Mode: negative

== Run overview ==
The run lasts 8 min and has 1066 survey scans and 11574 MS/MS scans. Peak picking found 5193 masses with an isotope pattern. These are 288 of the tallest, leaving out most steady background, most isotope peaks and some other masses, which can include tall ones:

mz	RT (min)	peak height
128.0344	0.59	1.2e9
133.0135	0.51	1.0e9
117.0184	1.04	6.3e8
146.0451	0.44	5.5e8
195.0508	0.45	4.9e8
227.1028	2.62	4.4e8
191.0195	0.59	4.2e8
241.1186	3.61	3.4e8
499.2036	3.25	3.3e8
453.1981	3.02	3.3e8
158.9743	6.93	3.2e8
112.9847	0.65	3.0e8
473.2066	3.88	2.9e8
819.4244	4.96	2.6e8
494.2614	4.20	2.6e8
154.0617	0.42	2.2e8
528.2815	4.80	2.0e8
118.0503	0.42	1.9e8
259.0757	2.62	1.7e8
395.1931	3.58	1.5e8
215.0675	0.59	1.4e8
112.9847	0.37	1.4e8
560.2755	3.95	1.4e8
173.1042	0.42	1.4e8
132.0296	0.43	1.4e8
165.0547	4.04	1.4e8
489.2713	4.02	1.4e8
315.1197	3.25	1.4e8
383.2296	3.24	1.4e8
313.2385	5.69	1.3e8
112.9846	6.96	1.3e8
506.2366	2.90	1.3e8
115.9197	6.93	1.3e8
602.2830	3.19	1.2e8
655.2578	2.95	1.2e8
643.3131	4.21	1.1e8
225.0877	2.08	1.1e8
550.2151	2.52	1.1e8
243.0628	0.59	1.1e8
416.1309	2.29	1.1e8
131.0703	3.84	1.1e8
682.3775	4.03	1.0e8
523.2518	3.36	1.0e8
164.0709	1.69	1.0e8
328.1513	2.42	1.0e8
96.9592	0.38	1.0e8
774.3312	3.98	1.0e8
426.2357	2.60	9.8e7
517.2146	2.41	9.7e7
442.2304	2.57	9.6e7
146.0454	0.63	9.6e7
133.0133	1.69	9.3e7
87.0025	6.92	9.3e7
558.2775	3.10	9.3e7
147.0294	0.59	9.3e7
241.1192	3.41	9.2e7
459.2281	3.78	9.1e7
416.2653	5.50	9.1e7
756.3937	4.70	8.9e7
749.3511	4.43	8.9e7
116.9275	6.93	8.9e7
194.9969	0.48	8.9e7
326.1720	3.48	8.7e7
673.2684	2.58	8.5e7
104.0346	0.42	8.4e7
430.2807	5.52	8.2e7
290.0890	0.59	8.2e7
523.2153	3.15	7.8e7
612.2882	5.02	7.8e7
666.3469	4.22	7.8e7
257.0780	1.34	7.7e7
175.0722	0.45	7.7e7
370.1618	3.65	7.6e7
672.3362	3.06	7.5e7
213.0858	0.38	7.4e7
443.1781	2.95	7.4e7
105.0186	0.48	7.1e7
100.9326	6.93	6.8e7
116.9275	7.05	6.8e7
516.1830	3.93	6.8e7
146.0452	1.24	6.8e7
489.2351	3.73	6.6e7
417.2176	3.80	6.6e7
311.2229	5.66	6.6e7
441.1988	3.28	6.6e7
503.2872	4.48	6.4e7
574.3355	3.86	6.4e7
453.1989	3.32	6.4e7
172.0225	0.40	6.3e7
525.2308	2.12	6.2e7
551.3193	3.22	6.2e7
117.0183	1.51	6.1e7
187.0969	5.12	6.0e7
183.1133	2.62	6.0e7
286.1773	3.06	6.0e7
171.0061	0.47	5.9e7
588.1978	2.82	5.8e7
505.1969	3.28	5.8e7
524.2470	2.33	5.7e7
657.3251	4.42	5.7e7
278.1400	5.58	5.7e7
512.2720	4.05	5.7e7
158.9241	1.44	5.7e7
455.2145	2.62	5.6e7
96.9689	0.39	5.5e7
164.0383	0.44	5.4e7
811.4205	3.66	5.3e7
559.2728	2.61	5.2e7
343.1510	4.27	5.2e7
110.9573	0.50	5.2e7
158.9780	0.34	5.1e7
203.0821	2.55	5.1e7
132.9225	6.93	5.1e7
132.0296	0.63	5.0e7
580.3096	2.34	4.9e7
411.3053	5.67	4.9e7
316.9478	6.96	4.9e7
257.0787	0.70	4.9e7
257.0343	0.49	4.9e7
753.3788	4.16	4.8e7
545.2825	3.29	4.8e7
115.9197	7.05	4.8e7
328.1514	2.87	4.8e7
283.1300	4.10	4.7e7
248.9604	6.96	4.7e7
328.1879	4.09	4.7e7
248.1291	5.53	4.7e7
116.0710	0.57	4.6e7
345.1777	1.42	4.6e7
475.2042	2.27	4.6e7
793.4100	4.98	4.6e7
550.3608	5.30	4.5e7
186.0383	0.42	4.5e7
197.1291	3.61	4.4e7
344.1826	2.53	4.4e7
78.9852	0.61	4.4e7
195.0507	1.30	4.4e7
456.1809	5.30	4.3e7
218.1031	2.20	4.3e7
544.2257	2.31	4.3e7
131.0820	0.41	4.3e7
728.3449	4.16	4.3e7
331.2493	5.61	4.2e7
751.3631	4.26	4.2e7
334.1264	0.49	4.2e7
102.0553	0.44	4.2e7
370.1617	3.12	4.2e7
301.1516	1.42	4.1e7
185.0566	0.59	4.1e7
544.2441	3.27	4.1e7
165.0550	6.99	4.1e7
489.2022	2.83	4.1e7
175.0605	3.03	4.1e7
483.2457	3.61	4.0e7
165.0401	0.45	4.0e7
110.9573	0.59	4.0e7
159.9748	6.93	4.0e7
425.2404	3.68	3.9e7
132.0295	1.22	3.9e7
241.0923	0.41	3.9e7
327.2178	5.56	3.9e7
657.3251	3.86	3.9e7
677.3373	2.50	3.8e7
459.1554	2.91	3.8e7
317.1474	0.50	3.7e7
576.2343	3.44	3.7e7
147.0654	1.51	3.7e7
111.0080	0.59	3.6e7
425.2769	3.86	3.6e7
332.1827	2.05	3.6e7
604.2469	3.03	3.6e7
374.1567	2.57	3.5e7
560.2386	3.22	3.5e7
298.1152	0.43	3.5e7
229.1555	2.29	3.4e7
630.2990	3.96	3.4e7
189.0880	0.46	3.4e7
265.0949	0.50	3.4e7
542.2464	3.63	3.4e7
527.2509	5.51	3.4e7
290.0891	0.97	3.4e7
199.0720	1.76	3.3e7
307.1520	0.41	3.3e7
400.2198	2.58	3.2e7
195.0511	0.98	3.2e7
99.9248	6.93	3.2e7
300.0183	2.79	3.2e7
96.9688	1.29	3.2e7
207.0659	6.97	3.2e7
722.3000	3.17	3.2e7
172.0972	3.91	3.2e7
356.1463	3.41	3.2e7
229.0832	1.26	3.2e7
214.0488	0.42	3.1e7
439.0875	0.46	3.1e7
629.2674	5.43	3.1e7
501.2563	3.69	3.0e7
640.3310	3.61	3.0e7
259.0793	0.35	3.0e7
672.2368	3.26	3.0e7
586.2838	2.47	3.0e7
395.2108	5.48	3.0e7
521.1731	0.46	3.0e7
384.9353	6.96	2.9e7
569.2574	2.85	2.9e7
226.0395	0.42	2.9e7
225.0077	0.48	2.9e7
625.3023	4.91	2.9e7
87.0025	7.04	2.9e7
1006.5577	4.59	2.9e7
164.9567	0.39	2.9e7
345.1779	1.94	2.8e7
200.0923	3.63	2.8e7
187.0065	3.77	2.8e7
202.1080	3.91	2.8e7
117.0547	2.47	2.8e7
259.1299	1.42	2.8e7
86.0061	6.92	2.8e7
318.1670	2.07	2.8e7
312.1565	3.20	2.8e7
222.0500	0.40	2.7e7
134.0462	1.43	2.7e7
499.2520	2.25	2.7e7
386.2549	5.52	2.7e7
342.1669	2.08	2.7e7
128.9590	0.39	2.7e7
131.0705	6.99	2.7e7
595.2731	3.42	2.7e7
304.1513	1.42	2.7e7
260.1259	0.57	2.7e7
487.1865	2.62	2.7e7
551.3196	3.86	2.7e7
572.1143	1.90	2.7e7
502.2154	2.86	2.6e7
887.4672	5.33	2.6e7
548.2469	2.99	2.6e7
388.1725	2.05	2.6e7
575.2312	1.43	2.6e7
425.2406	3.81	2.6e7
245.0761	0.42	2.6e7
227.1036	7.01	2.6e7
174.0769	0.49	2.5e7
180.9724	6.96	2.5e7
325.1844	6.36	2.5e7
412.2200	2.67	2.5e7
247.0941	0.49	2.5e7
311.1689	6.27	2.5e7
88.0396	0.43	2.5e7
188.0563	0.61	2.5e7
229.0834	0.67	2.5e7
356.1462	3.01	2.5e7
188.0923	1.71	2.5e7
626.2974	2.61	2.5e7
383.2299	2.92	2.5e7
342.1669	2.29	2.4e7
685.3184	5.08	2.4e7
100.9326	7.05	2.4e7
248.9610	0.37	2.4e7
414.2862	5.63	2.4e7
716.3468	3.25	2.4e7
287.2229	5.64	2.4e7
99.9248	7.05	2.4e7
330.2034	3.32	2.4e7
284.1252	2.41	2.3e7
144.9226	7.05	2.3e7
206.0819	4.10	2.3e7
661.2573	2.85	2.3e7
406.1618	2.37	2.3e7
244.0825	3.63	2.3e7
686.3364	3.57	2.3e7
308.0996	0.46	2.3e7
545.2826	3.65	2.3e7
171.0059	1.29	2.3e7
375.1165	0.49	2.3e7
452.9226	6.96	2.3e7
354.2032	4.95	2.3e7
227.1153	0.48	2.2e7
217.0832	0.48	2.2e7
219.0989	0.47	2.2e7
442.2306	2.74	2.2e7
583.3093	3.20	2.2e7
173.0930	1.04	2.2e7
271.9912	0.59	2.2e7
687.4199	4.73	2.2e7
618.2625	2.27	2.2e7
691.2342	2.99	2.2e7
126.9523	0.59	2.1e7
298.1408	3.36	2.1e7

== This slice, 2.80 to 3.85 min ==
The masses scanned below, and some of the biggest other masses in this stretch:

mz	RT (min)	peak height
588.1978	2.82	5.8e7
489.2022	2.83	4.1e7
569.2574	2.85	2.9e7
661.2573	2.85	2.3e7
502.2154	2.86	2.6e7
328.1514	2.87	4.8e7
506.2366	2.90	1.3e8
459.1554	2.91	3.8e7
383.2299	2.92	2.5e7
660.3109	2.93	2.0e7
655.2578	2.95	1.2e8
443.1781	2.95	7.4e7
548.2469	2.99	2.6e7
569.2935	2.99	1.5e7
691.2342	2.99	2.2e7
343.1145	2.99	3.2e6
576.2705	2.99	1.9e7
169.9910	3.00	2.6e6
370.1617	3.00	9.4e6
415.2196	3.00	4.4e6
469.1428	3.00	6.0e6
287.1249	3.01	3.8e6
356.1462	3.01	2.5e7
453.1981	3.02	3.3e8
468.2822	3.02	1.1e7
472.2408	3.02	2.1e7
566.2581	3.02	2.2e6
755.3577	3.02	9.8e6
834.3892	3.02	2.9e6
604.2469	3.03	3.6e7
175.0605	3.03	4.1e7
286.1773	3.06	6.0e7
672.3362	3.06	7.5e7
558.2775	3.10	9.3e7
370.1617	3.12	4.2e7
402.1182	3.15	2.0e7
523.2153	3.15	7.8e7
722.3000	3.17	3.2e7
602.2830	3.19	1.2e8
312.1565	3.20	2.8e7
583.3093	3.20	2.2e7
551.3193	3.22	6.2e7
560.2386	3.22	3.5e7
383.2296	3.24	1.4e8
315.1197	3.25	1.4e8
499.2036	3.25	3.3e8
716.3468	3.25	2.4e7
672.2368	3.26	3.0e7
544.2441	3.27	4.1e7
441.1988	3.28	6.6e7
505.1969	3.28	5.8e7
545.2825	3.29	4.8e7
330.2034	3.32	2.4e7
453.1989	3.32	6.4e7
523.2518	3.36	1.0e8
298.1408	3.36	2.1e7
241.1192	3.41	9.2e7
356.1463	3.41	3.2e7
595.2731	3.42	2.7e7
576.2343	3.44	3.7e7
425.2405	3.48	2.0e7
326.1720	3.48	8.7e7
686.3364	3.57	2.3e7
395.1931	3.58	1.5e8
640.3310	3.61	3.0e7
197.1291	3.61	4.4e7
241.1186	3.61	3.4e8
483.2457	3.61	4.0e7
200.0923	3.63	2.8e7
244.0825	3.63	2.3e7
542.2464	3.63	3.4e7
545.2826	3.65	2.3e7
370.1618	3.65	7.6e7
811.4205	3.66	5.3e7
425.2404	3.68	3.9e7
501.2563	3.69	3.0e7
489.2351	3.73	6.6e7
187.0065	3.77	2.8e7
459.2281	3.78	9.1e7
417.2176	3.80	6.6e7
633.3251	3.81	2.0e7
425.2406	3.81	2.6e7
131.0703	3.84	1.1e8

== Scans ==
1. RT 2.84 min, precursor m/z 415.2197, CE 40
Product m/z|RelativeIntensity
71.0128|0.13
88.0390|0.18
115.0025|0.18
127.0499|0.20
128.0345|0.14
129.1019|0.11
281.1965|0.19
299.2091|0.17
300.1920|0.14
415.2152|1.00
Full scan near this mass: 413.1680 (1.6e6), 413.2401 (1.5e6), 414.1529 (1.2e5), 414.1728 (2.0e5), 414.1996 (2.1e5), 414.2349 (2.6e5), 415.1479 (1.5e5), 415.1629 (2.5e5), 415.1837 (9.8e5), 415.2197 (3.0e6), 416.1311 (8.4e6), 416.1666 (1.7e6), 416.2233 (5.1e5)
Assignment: Small ions: 128.0345 C5H6NO3-, 115.0025 C4H3O4-, 88.0390 C3H6NO2-, 71.0128 C3H3O2-. Candidate ion formulas, none certain: C18H31N4O7-, score 0.23. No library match.

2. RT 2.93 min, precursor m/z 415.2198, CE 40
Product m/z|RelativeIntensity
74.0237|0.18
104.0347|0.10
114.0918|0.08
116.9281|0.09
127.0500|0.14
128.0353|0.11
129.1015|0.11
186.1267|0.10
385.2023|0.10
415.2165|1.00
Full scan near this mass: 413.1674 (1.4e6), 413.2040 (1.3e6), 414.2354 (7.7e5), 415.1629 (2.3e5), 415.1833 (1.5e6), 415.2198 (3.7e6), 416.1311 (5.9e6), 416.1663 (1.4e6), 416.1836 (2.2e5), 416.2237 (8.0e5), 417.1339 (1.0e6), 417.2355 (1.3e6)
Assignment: Small ions: 104.0347 C3H6NO3-, 74.0237 C2H4NO2-. Commonly read as 74.0237 (glycinate), though other structures fit. Formula: undetermined. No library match.

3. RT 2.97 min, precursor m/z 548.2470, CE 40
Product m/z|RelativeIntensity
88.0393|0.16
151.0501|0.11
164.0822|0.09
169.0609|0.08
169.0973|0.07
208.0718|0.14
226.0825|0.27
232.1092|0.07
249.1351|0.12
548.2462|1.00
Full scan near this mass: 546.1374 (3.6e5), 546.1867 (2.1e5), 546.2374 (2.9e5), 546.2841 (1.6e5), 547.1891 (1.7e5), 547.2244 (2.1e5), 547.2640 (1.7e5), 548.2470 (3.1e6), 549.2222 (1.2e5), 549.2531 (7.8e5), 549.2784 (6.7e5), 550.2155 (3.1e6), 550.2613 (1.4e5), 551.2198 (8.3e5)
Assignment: Small ions: 88.0393 C3H6NO2-. Formula: undetermined. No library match.

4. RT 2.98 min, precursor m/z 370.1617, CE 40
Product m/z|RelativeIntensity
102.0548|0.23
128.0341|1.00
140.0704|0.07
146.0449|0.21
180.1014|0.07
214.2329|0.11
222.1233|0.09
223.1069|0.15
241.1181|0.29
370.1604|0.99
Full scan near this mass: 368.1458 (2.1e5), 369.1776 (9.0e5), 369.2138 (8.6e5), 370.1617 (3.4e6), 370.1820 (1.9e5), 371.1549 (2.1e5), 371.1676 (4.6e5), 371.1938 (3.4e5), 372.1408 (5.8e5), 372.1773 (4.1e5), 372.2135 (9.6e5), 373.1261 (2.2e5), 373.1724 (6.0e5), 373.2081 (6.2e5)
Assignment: Ion formula C16H24N3O7-; adduct and structure open. Class: Polypeptides.
Assigned peaks: 102.0548 C4H8NO2-; 128.0341 C5H6NO3-; 140.0704 C7H10NO2-; 146.0449 C5H8NO4-; 180.1014 C10H14NO2- (loss of C6H10N2O5); 222.1233 C11H16N3O2- (loss of C5H8O5); 223.1069 C11H15N2O3- (loss of C5H9NO4); 241.1181 C11H17N2O4- (loss of C5H7NO3); 370.1604 C16H24N3O7- (precursor)

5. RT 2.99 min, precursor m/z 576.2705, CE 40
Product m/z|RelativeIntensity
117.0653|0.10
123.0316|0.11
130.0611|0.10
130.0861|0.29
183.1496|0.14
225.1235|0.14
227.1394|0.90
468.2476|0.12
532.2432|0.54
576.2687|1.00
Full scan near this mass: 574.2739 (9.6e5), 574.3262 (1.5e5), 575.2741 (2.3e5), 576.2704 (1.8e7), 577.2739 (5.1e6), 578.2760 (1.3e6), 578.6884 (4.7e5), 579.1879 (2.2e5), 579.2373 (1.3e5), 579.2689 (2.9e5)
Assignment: Small ions: 117.0653 C4H9N2O2-. Formula: undetermined. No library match.

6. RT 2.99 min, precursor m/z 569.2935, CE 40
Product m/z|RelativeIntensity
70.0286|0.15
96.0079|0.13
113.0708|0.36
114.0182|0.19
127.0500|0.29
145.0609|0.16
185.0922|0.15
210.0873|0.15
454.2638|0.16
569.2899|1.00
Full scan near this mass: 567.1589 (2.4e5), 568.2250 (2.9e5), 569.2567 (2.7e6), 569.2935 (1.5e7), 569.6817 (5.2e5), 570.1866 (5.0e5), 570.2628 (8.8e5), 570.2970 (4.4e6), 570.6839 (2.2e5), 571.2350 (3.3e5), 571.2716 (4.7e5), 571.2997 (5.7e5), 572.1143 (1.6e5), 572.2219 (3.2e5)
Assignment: Small ions: 114.0182 C4H4NO3-, 113.0708 C5H9N2O-, 70.0286 C3H4NO-. Candidate ion formulas, none certain: C24H45N2O13-, score 0.09. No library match.

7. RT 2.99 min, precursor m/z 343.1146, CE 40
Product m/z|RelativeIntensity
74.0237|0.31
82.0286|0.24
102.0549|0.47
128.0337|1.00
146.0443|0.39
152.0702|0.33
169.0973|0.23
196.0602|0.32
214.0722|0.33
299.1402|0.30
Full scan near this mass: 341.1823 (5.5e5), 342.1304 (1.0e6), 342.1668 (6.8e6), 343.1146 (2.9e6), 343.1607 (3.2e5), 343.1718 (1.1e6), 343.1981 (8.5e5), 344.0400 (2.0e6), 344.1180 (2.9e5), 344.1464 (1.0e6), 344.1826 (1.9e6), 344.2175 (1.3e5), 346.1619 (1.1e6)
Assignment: Precursor loses C5H7NO3 to 214.0722. Candidate ion formulas, none certain: C14H19N2O8-, score 0.61. The first would be C14H20N2O8 as [M-H]-. Assuming C14H19N2O8-: assigned product ions: 196.0602 C9H10NO4-, 169.0973 C8H13N2O2-, 152.0702 C8H10NO2-, 146.0443 C5H8NO4-, 128.0337 C5H6NO3-, 102.0549 C4H8NO2-, 82.0286 C4H4NO-, 74.0237 C2H4NO2-. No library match.

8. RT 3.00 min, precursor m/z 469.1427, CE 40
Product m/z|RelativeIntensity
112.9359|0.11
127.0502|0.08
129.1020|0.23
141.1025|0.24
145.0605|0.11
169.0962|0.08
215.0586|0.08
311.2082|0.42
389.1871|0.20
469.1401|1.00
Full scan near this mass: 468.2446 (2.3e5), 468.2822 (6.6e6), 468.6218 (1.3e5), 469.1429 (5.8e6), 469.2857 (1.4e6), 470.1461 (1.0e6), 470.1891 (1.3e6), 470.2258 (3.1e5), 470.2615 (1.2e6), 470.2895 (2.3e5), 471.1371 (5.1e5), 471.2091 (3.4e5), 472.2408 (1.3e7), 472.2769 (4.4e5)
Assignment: Formula: undetermined. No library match.

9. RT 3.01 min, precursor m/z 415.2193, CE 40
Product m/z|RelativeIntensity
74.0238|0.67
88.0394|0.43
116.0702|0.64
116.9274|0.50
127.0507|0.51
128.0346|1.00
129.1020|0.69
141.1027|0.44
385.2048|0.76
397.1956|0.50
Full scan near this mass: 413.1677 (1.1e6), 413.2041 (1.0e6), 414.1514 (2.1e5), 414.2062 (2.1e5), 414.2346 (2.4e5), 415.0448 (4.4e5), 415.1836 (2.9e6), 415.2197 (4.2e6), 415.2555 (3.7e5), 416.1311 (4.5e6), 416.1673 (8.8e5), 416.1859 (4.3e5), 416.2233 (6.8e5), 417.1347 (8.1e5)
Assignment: Precursor loses CH2O to 385.2048. Small ions: 128.0346 C5H6NO3-, 116.0702 C5H10NO2-, 88.0394 C3H6NO2-, 74.0238 C2H4NO2-. Commonly read as 74.0238 (glycinate), though other structures fit. Formula: undetermined. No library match.

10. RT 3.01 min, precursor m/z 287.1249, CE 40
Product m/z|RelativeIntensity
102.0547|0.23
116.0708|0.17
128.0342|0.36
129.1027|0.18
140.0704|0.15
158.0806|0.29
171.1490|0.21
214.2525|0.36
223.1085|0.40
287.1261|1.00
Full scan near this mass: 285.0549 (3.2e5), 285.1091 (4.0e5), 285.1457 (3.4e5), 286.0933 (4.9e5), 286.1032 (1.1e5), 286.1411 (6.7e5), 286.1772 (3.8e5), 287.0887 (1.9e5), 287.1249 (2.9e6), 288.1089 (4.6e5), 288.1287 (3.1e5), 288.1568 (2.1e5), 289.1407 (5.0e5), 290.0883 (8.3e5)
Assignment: Precursor loses CH2O2 + H2O to 223.1085, C5H7NO3 to 158.0806. Small ions: 128.0342 C5H6NO3-, 116.0708 C5H10NO2-, 102.0547 C4H8NO2-. Formula: undetermined. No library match.

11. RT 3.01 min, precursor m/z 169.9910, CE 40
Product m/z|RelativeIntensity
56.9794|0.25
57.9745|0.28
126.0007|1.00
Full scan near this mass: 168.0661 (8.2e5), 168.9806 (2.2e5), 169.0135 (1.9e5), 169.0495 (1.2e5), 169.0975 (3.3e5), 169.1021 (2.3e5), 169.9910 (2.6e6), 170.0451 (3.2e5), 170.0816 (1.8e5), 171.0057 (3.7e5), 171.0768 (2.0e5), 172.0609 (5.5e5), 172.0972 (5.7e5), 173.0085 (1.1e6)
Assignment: Ion C6H4NO3S-, likely [M-H]- of C6H5NO3S; structure open.
Chance of each structure for C6H5NO3S [M-H]-: 2-acetyl-1,3-thiazole-4-carboxylic acid, CC(=O)c1nc(C(=O)O)cs1: 0.23; 5-acetyl-1,3-thiazole-2-carboxylic acid, CC(=O)c1cnc(C(=O)O)s1: 0.04; 2-acetyl-1,3-thiazole-5-carboxylic acid, CC(=O)c1ncc(C(=O)O)s1: 0.03; other: 0.70
Assigned peaks: 56.9794 C2HS- (loss of C4H3NO3); 57.9745 CNS- (loss of C5H4O3); 126.0007 C5H4NOS- (loss of CO2)

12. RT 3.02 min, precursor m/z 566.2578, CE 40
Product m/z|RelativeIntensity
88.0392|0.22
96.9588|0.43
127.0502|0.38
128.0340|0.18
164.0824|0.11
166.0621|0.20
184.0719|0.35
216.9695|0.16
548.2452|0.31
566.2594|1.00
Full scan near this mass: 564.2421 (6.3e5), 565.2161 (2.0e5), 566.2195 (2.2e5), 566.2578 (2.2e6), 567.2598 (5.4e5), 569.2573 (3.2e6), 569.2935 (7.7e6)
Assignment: Precursor loses H2O to 548.2452. Small ions: 128.0340 C5H6NO3-, 88.0392 C3H6NO2-. Formula: undetermined. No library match.

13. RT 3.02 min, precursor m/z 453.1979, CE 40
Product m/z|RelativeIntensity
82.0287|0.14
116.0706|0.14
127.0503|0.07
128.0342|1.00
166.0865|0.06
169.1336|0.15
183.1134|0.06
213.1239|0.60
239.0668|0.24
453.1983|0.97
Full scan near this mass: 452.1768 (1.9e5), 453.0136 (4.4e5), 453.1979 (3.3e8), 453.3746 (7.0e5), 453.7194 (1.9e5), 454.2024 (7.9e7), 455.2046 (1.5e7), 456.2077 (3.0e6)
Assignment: Probably not a sample metabolite as such: magnesium adduct ion, MgC18H36NO8Cl-.

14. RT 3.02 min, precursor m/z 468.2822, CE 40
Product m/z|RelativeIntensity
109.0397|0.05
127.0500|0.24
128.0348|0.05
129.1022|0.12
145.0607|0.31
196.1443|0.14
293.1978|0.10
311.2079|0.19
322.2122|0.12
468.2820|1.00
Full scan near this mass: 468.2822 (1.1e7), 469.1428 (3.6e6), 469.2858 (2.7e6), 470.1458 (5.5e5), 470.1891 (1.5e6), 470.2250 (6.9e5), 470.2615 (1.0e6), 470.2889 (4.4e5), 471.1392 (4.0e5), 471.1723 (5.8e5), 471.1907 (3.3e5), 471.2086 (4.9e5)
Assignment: Ion C22H38N5O6-, likely [M-H]- of C22H39N5O6; structure open.
Assigned peaks: 109.0397 C5H5N2O-; 127.0500 C5H7N2O2-; 128.0348 C5H6NO3-; 129.1022 C6H13N2O-; 145.0607 C5H9N2O3-; 196.1443 C10H18N3O-; 322.2122 C17H28N3O3- (loss of C5H10N2O3); 468.2820 C22H38N5O6- (precursor)

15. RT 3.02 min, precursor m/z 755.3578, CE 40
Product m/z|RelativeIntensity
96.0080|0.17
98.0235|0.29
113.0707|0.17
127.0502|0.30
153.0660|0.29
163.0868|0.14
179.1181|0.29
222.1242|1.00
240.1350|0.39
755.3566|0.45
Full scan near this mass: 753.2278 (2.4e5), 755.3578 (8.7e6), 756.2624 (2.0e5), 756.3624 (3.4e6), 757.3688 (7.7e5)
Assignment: Small ions: 113.0707 C5H9N2O-, 96.0080 C4H2NO2-. Formula: undetermined. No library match.

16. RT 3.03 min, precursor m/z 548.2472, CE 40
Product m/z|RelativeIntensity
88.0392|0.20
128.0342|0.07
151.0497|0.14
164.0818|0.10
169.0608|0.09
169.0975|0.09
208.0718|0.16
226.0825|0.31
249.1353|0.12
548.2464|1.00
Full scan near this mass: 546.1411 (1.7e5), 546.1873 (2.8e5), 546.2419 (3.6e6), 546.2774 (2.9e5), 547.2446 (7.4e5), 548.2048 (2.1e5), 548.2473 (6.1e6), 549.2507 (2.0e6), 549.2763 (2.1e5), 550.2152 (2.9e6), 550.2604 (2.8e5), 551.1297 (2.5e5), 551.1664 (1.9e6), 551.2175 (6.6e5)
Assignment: Small ions: 128.0342 C5H6NO3-, 88.0392 C3H6NO2-. Formula: undetermined. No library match.

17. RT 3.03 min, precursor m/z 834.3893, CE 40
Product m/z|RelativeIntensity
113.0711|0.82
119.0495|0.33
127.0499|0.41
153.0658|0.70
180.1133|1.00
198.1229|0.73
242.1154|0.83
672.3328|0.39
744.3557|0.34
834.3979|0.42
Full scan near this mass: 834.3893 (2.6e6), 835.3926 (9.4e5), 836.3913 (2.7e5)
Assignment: Precursor loses C6H10O5 to 672.3328. Small ions: 113.0711 C5H9N2O-. Formula: undetermined. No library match.

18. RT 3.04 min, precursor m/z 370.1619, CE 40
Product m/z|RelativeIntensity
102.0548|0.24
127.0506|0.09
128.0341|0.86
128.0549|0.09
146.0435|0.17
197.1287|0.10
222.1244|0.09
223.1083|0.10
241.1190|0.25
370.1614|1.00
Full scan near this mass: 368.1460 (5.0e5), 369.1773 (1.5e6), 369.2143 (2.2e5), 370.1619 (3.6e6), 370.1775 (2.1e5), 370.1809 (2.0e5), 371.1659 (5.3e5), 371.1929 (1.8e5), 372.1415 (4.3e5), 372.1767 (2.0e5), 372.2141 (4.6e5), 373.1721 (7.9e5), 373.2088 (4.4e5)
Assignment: Ion formula C16H24N3O7-; adduct and structure open.
Assigned peaks: 102.0548 C4H8NO2-; 127.0506 C5H7N2O2-; 128.0341 C5H6NO3-; 146.0435 C5H8NO4-; 197.1287 C10H17N2O2- (loss of C6H7NO5); 223.1083 C11H15N2O3- (loss of C5H9NO4); 241.1190 C11H17N2O4- (loss of C5H7NO3); 370.1614 C16H24N3O7- (precursor)

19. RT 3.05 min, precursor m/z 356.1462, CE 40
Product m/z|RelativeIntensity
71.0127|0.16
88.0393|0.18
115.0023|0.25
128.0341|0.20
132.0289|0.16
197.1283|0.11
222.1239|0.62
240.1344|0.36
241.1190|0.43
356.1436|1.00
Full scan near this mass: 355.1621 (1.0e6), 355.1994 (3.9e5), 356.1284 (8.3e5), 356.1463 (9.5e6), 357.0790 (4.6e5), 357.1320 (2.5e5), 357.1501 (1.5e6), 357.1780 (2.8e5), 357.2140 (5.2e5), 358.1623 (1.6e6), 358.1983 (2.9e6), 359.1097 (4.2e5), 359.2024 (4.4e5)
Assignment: Ion C15H22N3O7-, likely [M-H]- of C15H23N3O7; structure open.
Assigned peaks: 71.0127 C3H3O2-; 88.0393 C3H6NO2-; 115.0023 C4H3O4-; 128.0341 C5H6NO3-; 132.0289 C4H6NO4-; 197.1283 C10H17N2O2- (loss of C5H5NO5); 222.1239 C11H16N3O2- (loss of C4H6O5); 240.1344 C11H18N3O3- (loss of C4H4O4); 241.1190 C11H17N2O4- (loss of C4H5NO3); 356.1436 C15H22N3O7- (precursor)

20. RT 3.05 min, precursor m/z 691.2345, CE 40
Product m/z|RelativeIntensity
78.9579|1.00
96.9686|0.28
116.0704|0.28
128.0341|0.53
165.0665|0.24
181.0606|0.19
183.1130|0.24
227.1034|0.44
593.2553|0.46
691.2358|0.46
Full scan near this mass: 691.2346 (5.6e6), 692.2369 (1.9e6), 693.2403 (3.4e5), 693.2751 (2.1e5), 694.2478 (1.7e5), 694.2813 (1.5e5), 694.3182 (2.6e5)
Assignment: Ion C27H40ClN6O13-, likely [M+Cl]- of C27H40N6O13; structure open. This ion alone may not settle the call.
Assigned peaks: 78.9579 CClO2-; 96.9686 CH2ClO3-; 116.0704 C5H10NO2-; 128.0341 C5H6NO3-; 593.2553 C26H37N6O10- (loss of CH3ClO3); 691.2358 C27H40ClN6O13- (precursor)

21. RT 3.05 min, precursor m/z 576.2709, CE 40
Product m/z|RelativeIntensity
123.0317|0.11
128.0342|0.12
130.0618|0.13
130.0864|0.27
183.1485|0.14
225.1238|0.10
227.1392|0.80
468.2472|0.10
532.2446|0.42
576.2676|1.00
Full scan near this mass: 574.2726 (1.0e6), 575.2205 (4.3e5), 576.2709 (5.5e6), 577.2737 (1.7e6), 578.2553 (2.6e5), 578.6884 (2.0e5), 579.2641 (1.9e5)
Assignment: Small ions: 128.0342 C5H6NO3-. Formula: undetermined. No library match.

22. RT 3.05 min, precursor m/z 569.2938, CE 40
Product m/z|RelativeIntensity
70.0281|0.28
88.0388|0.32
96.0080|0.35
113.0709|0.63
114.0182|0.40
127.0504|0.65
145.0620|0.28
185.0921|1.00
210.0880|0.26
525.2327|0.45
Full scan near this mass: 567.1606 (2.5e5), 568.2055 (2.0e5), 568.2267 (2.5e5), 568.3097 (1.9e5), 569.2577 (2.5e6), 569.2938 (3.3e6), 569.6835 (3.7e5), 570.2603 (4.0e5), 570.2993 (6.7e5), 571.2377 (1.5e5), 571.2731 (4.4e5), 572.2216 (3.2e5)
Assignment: Best ion formula, uncertain: C25H41N6O9-. The call may need more than this one scan.
Assigned peaks: 88.0388 C3H6NO2-; 96.0080 C4H2NO2-; 113.0709 C5H9N2O-; 114.0182 C4H4NO3-; 127.0504 C5H7N2O2-; 185.0921 C8H13N2O3-

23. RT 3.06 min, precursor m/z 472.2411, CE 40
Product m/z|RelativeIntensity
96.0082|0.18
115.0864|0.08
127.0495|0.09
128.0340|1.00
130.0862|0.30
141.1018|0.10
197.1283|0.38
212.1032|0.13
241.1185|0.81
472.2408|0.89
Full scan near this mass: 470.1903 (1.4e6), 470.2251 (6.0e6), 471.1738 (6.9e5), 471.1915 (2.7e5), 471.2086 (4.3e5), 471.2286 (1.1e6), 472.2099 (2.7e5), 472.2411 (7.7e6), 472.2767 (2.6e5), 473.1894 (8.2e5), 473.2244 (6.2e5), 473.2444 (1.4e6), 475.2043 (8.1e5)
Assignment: Ion formula C20H34N5O8-; adduct and structure open.
Assigned peaks: 96.0082 C4H2NO2-; 115.0864 C5H11N2O-; 127.0495 C5H7N2O2-; 128.0340 C5H6NO3-; 130.0862 C6H12NO2-; 141.1018 C7H13N2O-; 197.1283 C10H17N2O2-; 212.1032 C9H14N3O3-; 241.1185 C11H17N2O4-; 472.2408 C20H34N5O8- (precursor)

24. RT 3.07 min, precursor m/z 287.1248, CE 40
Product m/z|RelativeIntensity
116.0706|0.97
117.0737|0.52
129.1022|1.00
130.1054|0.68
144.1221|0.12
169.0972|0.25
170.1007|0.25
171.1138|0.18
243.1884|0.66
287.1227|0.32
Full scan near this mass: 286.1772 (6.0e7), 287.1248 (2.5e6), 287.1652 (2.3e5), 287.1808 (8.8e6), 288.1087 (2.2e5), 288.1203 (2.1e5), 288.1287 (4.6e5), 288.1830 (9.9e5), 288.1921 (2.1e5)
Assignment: Ion formula C12H19N2O6-; adduct and structure open. A better scan would help confirm this. The spectrum may be mixed.
Assigned peaks: 116.0706 C5H10NO2- (loss of C7H9NO4); 129.1022 C6H13N2O- (loss of C6H6O5); 169.0972 C8H13N2O2- (loss of C4H6O4); 171.1138 C8H15N2O2- (loss of C4H4O4); 287.1227 C12H19N2O6- (precursor)

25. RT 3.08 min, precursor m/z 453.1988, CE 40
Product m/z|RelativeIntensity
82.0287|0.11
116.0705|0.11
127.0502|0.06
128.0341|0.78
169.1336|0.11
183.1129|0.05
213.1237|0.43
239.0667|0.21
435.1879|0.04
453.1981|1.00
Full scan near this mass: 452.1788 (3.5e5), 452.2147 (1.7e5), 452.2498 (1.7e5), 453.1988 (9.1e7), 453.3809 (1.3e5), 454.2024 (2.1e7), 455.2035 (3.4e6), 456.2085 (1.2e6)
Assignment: Probably not a sample metabolite as such: magnesium adduct ion, MgC18H36NO8Cl-.

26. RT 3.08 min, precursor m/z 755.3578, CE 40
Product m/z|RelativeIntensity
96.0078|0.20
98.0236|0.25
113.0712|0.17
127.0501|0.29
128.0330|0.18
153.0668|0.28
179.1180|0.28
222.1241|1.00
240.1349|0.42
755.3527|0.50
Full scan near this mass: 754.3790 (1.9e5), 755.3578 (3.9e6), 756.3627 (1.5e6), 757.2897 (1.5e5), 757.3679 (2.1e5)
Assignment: Small ions: 113.0712 C5H9N2O-, 98.0236 C4H4NO2-. Formula: undetermined. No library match.

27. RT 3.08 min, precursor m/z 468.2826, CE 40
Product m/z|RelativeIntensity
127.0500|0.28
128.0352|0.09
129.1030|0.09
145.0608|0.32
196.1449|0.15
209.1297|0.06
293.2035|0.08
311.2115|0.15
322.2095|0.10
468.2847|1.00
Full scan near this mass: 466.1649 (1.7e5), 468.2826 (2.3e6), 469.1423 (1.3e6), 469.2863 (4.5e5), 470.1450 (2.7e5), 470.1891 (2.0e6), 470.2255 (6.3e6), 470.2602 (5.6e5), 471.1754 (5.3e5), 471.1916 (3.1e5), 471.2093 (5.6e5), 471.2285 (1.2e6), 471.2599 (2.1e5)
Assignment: Small ions: 129.1030 C6H13N2O-. Formula: undetermined. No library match.

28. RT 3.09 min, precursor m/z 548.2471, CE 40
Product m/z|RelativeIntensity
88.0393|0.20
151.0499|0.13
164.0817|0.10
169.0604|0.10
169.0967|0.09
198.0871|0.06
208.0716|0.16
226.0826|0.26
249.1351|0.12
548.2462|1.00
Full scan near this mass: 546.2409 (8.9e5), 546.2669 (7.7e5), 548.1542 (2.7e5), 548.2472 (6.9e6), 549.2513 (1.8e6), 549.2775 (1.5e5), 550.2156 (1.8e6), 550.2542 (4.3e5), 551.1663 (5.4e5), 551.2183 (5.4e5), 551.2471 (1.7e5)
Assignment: Small ions: 88.0393 C3H6NO2-. Formula: undetermined. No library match.

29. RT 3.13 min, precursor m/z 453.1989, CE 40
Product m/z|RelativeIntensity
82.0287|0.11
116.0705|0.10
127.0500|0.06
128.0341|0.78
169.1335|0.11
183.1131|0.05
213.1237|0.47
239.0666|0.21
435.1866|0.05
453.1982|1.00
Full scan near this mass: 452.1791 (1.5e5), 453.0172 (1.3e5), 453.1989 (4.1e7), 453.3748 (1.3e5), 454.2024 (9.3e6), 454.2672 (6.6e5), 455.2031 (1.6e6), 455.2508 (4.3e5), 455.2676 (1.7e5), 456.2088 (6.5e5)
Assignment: Probably not a sample metabolite as such: magnesium adduct ion, MgC18H36NO8Cl-.

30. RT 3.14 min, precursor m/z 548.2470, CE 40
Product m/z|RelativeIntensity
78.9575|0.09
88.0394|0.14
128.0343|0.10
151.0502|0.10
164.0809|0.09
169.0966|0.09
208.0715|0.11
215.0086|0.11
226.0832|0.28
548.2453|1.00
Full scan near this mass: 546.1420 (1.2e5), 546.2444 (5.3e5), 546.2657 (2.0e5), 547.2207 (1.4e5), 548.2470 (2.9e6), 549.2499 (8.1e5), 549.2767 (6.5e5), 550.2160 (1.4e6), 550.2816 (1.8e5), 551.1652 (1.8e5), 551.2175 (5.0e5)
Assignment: Small ions: 128.0343 C5H6NO3-, 88.0394 C3H6NO2-. Formula: undetermined. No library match.

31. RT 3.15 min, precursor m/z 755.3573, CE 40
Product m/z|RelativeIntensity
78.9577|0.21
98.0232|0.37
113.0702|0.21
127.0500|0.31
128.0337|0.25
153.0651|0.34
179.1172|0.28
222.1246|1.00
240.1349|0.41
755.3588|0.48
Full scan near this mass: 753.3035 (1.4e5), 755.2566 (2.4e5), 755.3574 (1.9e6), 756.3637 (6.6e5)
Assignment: Formula: undetermined. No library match.

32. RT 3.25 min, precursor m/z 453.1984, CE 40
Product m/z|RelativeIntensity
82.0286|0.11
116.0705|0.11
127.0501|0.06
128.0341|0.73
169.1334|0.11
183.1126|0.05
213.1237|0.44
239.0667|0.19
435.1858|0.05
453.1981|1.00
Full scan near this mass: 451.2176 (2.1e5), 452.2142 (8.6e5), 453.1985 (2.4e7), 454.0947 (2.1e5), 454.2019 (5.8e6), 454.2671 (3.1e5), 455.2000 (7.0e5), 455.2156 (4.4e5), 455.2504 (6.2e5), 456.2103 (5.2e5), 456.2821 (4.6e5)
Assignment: Probably not a sample metabolite as such: magnesium adduct ion, MgC18H36NO8Cl-.

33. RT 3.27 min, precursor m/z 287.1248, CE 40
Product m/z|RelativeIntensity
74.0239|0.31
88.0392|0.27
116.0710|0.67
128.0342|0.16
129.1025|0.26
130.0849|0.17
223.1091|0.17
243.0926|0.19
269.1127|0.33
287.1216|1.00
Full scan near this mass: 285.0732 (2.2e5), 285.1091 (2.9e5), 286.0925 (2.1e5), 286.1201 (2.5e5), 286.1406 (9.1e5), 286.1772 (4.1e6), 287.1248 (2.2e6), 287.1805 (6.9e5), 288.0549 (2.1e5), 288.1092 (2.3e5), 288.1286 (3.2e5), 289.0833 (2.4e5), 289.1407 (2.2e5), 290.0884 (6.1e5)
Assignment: Ion formula C12H19N2O6-; adduct and structure open. Class: Carboxylic acids and derivatives.
Assigned peaks: 74.0239 C2H4NO2-; 88.0392 C3H6NO2- (loss of C9H13NO4); 116.0710 C5H10NO2- (loss of C7H9NO4); 128.0342 C5H6NO3- (loss of C7H13NO3); 129.1025 C6H13N2O- (loss of C6H6O5); 130.0849 C6H12NO2- (loss of C6H7NO4); 269.1127 C12H17N2O5- (loss of H2O); 287.1216 C12H19N2O6- (precursor)

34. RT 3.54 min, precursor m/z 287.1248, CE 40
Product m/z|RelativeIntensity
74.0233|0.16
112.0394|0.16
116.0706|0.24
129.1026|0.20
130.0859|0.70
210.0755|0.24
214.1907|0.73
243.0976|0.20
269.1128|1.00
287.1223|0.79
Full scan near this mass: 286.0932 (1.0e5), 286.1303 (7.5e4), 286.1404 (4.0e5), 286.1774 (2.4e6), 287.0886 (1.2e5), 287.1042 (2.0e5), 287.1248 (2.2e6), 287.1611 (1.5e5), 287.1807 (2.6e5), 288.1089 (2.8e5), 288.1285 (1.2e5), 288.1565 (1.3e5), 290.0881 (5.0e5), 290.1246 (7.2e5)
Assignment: Best ion formula, uncertain: C12H19N2O6-. A better scan would help confirm this.
Assigned peaks: 74.0233 C2H4NO2-; 112.0394 C5H6NO2- (loss of C7H13NO4); 116.0706 C5H10NO2- (loss of C7H9NO4); 129.1026 C6H13N2O- (loss of C6H6O5); 130.0859 C6H12NO2- (loss of C6H7NO4); 210.0755 C10H12NO4- (loss of C2H7NO2); 243.0976 C10H15N2O5- (loss of C2H4O); 269.1128 C12H17N2O5- (loss of H2O); 287.1223 C12H19N2O6- (precursor)

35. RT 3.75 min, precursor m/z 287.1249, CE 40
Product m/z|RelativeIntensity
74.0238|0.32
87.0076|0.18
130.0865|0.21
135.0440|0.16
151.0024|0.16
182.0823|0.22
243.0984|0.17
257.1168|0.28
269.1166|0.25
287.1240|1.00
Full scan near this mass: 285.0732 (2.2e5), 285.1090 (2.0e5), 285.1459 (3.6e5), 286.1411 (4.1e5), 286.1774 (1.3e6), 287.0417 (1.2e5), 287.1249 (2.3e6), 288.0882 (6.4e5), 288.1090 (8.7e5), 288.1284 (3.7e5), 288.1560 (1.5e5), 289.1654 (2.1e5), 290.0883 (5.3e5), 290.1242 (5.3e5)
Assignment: Best ion formula, uncertain: C12H19N2O6-. A better scan would help confirm this.
Assigned peaks: 74.0238 C2H4NO2-; 87.0076 C3H3O3-; 130.0865 C6H12NO2- (loss of C6H7NO4); 135.0440 C8H7O2- (loss of C4H12N2O4); 243.0984 C10H15N2O5- (loss of C2H4O); 287.1240 C12H19N2O6- (precursor)

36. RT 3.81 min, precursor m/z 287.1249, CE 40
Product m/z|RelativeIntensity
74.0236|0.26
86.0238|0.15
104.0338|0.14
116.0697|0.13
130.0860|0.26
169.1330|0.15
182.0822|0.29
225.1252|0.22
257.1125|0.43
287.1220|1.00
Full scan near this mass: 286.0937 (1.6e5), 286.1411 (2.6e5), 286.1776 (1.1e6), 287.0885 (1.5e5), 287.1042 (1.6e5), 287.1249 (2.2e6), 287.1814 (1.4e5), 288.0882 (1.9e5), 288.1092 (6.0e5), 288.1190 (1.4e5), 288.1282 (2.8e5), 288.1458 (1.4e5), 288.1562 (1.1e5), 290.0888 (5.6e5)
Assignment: Best ion formula, uncertain: C12H19N2O6-. This ion alone may not settle the call.
Assigned peaks: 74.0236 C2H4NO2-; 86.0238 C3H4NO2-; 104.0338 C3H6NO3- (loss of C9H13NO3); 116.0697 C5H10NO2- (loss of C7H9NO4); 130.0860 C6H12NO2- (loss of C6H7NO4); 169.1330 C9H17N2O- (loss of C3H2O5); 257.1125 C11H17N2O5- (loss of CH2O); 287.1220 C12H19N2O6- (precursor)

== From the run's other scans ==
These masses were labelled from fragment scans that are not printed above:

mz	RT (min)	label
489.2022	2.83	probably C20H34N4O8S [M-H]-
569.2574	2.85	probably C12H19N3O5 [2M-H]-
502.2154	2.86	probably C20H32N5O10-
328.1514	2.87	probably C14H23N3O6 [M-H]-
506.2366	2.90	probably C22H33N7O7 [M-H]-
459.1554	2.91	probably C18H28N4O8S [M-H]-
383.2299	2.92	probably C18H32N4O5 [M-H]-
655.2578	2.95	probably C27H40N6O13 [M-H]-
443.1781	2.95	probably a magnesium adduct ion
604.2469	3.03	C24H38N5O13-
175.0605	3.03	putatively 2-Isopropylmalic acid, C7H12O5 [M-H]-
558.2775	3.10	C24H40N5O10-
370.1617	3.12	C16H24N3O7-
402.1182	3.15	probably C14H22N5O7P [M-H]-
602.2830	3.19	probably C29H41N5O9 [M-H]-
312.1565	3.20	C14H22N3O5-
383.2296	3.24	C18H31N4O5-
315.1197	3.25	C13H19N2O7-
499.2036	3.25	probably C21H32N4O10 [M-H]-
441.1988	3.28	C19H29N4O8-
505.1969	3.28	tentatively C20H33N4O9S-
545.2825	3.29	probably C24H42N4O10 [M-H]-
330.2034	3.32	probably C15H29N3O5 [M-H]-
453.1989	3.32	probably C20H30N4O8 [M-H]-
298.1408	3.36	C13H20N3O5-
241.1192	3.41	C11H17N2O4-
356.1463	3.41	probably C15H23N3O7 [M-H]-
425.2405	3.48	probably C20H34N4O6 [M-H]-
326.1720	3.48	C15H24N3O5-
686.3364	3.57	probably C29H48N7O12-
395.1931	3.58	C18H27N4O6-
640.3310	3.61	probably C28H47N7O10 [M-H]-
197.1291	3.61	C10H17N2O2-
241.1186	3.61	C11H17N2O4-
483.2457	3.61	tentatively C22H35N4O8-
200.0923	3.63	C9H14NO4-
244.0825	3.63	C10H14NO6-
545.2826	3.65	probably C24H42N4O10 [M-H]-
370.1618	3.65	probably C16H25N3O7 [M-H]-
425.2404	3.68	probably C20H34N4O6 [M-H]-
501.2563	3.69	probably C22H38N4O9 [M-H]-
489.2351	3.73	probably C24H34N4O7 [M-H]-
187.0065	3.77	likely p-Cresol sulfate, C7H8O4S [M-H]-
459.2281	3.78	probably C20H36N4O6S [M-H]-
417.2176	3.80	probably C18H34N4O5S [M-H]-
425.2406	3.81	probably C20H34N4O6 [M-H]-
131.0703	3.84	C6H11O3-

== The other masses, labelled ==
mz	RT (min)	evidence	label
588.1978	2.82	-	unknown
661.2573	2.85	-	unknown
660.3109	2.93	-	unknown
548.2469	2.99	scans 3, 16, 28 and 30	unknown
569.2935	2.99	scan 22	tentatively C25H41N6O9-
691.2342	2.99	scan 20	probably C27H40N6O13 [M+Cl]-
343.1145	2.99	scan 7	unknown
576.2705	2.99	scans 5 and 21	unknown
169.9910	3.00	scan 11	probably C6H5NO3S [M-H]-
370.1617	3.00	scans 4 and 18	C16H24N3O7-
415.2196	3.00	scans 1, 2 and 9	unknown
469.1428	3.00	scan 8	unknown
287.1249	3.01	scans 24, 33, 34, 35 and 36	probably C12H19N2O6- (the spectrum may be mixed)
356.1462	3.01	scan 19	probably C15H23N3O7 [M-H]-
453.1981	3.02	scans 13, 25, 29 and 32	probably a magnesium adduct ion
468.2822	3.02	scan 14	probably C22H39N5O6 [M-H]-
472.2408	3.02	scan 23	C20H34N5O8-
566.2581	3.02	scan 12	unknown
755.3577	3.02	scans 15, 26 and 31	unknown
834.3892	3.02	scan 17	unknown
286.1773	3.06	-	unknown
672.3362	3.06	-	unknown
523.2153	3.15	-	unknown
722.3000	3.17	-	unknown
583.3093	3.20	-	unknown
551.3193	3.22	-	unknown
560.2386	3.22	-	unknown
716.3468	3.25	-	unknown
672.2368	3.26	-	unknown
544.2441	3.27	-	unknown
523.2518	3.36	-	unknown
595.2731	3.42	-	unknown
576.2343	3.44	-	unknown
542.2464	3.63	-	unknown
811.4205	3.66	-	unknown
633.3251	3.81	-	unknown